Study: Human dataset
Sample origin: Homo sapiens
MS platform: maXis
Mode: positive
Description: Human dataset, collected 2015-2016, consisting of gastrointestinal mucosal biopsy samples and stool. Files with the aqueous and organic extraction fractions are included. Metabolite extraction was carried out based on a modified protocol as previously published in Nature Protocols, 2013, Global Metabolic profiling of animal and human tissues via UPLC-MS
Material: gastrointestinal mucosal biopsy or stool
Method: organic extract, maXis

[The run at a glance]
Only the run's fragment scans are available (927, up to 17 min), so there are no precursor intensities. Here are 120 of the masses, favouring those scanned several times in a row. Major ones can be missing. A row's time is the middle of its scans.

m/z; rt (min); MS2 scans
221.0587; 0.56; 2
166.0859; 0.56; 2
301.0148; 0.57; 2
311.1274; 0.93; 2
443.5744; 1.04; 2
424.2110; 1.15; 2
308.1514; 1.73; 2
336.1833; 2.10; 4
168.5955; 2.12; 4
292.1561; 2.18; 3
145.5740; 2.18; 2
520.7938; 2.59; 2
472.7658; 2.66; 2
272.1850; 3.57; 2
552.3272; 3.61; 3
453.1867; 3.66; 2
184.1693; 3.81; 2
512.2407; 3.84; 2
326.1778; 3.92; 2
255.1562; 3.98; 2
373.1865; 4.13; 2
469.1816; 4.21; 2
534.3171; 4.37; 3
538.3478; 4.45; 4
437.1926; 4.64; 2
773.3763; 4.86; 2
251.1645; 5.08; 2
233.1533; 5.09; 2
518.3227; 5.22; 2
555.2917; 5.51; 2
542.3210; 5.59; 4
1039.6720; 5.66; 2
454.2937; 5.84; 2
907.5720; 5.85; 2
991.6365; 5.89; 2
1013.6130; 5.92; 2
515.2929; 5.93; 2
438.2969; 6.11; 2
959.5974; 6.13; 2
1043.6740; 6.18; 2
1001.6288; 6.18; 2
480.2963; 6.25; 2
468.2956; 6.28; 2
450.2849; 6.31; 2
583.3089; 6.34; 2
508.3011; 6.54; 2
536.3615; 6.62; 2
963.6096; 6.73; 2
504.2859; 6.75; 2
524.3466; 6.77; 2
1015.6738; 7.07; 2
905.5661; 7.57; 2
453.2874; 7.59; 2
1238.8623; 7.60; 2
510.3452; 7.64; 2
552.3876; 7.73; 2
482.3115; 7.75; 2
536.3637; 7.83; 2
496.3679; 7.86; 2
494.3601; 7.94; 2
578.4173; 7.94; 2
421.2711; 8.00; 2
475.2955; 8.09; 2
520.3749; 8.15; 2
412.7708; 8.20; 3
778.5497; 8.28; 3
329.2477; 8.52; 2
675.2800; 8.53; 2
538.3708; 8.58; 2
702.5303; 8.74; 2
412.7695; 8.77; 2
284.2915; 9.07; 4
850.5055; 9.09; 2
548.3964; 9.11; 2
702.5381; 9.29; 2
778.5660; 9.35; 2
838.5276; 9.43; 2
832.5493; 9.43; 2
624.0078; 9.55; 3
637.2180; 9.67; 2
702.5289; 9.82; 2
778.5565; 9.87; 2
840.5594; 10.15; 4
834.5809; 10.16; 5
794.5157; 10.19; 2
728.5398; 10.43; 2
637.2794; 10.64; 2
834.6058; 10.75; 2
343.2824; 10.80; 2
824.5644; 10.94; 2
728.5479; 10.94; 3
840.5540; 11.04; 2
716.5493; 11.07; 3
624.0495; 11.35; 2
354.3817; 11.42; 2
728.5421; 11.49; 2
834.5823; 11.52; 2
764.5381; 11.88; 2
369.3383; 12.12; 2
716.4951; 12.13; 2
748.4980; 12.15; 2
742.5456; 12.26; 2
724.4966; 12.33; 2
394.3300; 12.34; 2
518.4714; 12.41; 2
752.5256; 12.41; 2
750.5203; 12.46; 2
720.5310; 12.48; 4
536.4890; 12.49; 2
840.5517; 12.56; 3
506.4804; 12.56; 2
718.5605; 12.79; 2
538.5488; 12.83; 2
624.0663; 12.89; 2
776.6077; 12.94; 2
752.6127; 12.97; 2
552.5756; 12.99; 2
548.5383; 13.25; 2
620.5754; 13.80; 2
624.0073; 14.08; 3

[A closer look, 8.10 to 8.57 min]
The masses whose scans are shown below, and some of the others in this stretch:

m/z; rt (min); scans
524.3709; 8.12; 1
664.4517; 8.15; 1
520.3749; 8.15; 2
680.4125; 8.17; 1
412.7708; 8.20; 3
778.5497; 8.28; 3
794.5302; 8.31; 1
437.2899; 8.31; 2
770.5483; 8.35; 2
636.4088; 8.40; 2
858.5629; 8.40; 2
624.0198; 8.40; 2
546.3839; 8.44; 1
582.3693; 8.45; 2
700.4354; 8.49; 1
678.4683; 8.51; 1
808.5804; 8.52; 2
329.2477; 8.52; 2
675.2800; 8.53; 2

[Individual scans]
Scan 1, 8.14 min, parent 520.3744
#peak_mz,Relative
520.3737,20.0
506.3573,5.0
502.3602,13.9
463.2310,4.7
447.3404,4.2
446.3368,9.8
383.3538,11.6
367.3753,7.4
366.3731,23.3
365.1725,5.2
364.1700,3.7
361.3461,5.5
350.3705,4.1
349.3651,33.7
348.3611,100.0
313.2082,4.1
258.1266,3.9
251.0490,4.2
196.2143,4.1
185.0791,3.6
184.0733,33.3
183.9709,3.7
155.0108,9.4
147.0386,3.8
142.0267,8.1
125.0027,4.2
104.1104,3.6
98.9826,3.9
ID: Probably LPE O-22:2, C27H54NO6P, as [M+H]+.
Peak formulas, by exact mass: 348.3611 = C24H46N+; 361.3461 = C25H45O+; 366.3731 = C24H48NO+; 446.3368 = C24H49NO4P+ loss of C3H6O2; 502.3602 = C27H53NO5P+ loss of H2O; 506.3573 = C26H53NO6P+ loss of CH2; 520.3737 = precursor

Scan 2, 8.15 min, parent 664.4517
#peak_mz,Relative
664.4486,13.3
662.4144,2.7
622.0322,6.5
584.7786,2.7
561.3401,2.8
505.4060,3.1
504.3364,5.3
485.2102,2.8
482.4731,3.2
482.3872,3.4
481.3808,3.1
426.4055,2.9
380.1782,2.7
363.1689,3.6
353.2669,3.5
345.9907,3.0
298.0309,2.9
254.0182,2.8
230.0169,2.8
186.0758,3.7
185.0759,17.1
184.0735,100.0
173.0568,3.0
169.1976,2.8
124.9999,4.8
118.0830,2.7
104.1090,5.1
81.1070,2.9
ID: Probably PC 26:1;O, C34H66NO9P, as [M+H]+.
Peak formulas, by exact mass: 124.9999 = C2H6O4P+; 664.4486 = precursor

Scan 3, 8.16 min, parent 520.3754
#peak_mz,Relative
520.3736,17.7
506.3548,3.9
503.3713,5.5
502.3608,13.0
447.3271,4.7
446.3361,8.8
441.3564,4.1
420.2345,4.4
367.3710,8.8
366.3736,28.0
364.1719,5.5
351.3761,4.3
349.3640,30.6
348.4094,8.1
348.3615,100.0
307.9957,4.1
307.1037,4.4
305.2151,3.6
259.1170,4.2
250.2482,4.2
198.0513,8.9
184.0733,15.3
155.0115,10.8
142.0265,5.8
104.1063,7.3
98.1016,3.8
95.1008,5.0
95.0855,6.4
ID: Probably LPE O-22:2, C27H54NO6P, as [M+H]+.
Peak formulas, by exact mass: 95.0855 = C7H11+; 104.1063 = C5H14NO+; 142.0265 = C2H9NO4P+; 198.0513 = C5H13NO5P+; 348.3615 = C24H46N+; 366.3736 = C24H48NO+; 446.3361 = C24H49NO4P+ loss of C3H6O2; 502.3608 = C27H53NO5P+ loss of H2O; 520.3736 = precursor

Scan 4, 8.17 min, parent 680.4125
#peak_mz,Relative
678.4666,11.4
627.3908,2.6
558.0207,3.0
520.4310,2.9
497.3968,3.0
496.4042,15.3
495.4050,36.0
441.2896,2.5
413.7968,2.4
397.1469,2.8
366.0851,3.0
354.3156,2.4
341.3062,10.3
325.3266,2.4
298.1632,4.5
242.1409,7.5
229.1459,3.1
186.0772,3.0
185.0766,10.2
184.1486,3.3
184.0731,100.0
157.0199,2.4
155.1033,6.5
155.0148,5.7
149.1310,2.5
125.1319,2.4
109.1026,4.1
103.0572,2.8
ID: Tentatively the lipid PS 27:1;O (C33H62NO11P, [M+H]+).
Peak formulas, by exact mass: 298.1632 = C15H24NO5+; 341.3062 = C24H39N+•; 495.4050 = C30H55O5+

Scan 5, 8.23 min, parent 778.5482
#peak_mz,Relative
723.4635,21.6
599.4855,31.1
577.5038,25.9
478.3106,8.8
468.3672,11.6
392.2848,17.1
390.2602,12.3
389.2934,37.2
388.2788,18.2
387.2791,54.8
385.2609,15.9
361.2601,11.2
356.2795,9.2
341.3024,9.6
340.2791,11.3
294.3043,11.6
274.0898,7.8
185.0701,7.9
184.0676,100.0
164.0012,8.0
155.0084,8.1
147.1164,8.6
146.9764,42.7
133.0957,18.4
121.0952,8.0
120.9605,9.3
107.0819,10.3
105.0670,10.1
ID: Low-mass fragments fit 147.1164 C11H15+, 133.0957 C5H13N2O2+.

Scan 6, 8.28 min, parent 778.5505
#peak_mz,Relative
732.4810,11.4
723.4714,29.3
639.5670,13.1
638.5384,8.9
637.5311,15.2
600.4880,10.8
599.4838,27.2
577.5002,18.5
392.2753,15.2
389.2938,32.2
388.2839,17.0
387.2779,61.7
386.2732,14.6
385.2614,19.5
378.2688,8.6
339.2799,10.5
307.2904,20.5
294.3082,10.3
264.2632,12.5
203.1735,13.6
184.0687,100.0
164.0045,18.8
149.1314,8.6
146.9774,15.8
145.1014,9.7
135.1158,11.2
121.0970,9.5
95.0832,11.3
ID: Neutral losses: C2H8NO4P to 637.5311. Low-mass fragments fit 149.1314 C11H17+, 145.1014 C11H13+, 135.1158 C10H15+.

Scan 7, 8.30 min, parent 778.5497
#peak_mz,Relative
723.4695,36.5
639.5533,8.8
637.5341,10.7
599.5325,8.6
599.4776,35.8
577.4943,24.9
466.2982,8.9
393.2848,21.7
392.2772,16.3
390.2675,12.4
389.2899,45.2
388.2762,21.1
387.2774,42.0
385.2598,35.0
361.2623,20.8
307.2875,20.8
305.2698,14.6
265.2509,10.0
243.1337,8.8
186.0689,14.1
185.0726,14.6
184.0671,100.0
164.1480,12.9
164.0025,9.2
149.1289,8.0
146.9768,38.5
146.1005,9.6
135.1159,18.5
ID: Low-mass fragments fit 135.1159 C10H15+.

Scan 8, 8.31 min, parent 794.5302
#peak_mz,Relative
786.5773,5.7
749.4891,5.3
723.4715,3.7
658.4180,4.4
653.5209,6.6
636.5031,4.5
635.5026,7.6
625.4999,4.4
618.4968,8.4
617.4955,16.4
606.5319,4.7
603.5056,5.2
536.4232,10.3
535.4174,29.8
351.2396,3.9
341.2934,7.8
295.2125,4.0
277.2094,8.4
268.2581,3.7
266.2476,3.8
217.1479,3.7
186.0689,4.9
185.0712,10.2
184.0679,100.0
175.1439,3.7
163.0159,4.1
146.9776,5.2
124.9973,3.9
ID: Tentative composition C44H77NO9P+.

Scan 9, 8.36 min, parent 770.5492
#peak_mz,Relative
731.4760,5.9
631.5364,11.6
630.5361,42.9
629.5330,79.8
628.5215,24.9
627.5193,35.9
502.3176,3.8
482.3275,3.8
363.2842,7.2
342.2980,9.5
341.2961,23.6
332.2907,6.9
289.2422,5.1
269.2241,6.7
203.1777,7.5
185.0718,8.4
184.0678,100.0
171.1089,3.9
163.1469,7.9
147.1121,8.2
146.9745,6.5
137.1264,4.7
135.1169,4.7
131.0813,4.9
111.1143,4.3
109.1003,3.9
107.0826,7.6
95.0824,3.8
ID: Low-mass fragments fit 163.1469 C12H19+, 147.1121 C6H15N2O2+.

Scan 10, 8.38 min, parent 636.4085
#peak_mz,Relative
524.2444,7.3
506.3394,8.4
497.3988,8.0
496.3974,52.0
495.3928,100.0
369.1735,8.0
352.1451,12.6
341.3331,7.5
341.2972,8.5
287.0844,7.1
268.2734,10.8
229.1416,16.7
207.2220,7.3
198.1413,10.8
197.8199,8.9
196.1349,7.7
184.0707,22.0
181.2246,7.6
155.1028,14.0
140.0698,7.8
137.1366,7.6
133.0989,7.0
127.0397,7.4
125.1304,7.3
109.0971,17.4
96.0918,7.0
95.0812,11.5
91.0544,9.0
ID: Low-mass fragments fit 91.0544 C7H7+.

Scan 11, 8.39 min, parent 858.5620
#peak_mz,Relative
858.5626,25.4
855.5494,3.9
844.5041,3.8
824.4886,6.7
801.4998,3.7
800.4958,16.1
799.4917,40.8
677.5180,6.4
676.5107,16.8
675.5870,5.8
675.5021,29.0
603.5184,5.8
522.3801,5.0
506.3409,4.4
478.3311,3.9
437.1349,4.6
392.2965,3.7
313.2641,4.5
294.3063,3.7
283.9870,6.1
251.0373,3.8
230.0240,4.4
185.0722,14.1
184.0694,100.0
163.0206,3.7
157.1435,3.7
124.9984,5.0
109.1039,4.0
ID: Tentative composition C47H82NNaO9P+.
Peak formulas, by exact mass: 506.3409 = C27H49NNaO6+; 858.5626 = precursor

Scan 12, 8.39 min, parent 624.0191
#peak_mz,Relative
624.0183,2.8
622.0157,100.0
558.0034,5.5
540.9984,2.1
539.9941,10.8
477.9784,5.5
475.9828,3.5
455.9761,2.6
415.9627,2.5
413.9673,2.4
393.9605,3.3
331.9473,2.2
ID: Reads as inorganic or metal-containing ion.

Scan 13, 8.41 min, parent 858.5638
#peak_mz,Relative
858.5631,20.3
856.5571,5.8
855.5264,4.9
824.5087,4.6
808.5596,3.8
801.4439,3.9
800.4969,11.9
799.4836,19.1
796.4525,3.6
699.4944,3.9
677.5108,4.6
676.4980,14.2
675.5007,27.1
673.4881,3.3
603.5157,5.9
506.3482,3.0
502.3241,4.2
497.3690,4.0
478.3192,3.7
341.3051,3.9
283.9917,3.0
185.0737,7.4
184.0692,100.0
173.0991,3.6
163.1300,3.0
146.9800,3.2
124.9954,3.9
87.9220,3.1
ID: Tentative composition C47H82NNaO9P+.
Peak formulas, by exact mass: 799.4836 = C44H73NaO9P+ loss of C3H9N; 800.4969 = C44H74NaO9P+•

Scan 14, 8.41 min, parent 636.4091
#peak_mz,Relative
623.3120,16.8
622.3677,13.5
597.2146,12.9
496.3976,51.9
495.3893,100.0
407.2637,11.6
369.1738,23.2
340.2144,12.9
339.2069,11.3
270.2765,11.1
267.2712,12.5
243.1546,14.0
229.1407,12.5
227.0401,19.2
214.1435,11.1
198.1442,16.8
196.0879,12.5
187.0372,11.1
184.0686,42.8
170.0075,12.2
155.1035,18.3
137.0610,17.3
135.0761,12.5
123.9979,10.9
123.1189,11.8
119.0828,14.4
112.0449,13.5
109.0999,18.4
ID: Neutral losses: C2H8NO4P to 495.3893. Low-mass fragments fit 170.0075 C6H4NO5+, 109.0999 C8H13+.

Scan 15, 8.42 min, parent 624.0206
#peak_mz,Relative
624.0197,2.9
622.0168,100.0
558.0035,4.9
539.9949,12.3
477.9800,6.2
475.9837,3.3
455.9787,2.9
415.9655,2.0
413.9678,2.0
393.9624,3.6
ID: Reads as inorganic or metal-containing ion.

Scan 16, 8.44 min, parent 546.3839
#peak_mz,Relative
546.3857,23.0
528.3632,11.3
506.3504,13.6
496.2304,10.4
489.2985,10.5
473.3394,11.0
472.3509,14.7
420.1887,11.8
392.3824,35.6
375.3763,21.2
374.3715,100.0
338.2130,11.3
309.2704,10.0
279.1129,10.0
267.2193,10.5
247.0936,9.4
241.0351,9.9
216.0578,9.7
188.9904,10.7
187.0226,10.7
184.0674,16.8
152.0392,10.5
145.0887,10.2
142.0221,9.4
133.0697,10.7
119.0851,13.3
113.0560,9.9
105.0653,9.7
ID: Low-mass fragments fit 119.0851 C9H11+, 105.0653 C3H9N2O2+.

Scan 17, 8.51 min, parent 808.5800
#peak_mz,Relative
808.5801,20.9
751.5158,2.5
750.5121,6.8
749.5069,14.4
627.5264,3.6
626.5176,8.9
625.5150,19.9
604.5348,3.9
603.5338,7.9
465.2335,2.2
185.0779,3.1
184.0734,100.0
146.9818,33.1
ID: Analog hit: PC 36:1 | [M+Na]+ | delta -2.0157 | -H2. 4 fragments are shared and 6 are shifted. That gives C44H84NO8P ([M+Na]+). Likely change: two fewer hydrogens (one more ring or double bond). The formula is firmer than the structure.
Peak formulas, by exact mass: 146.9818 = C2H5NaO4P+; 603.5338 = C39H71O4+; 749.5069 = C41H75NaO8P+ loss of C3H9N; 808.5801 = precursor

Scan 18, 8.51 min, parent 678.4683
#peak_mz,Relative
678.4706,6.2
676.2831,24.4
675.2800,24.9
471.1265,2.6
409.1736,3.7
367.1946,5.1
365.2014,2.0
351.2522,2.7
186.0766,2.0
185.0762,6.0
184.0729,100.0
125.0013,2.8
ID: Probably PC 27:1;O, C35H68NO9P, as [M+H]+.

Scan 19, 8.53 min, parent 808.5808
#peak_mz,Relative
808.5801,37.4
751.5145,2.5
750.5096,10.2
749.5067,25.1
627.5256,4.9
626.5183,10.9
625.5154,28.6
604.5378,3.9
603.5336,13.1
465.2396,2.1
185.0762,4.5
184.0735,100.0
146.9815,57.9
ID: Tentative composition C44H84NNaO8P+. A better scan would help confirm this.
Peak formulas, by exact mass: 146.9815 = C2H5NaO4P+; 603.5336 = C39H71O4+; 749.5067 = C41H75NaO8P+ loss of C3H9N; 808.5801 = precursor

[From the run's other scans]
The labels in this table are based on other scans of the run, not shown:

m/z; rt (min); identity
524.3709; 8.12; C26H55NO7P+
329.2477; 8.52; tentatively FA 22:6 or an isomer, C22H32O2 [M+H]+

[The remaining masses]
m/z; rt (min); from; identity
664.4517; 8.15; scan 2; likely PC 26:1;O, C34H66NO9P [M+H]+
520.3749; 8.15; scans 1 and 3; likely LPE O-22:2, C27H54NO6P [M+H]+
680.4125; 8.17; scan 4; tentatively PS 27:1;O, C33H62NO11P [M+H]+
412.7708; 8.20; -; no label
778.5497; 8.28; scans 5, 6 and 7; no label
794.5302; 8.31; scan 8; tentatively C44H77NO9P+
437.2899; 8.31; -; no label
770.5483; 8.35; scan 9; no label
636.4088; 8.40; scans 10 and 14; no label
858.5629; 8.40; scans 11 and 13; tentatively C47H82NNaO9P+
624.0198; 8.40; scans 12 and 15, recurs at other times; probably an inorganic or metal-containing ion (perhaps background, or a peak's tail)
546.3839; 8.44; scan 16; no label
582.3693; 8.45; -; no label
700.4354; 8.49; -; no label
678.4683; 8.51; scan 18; likely PC 27:1;O, C35H68NO9P [M+H]+
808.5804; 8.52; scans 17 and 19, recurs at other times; probably C44H84NO8P [M+Na]+ (perhaps background, or a peak's tail)
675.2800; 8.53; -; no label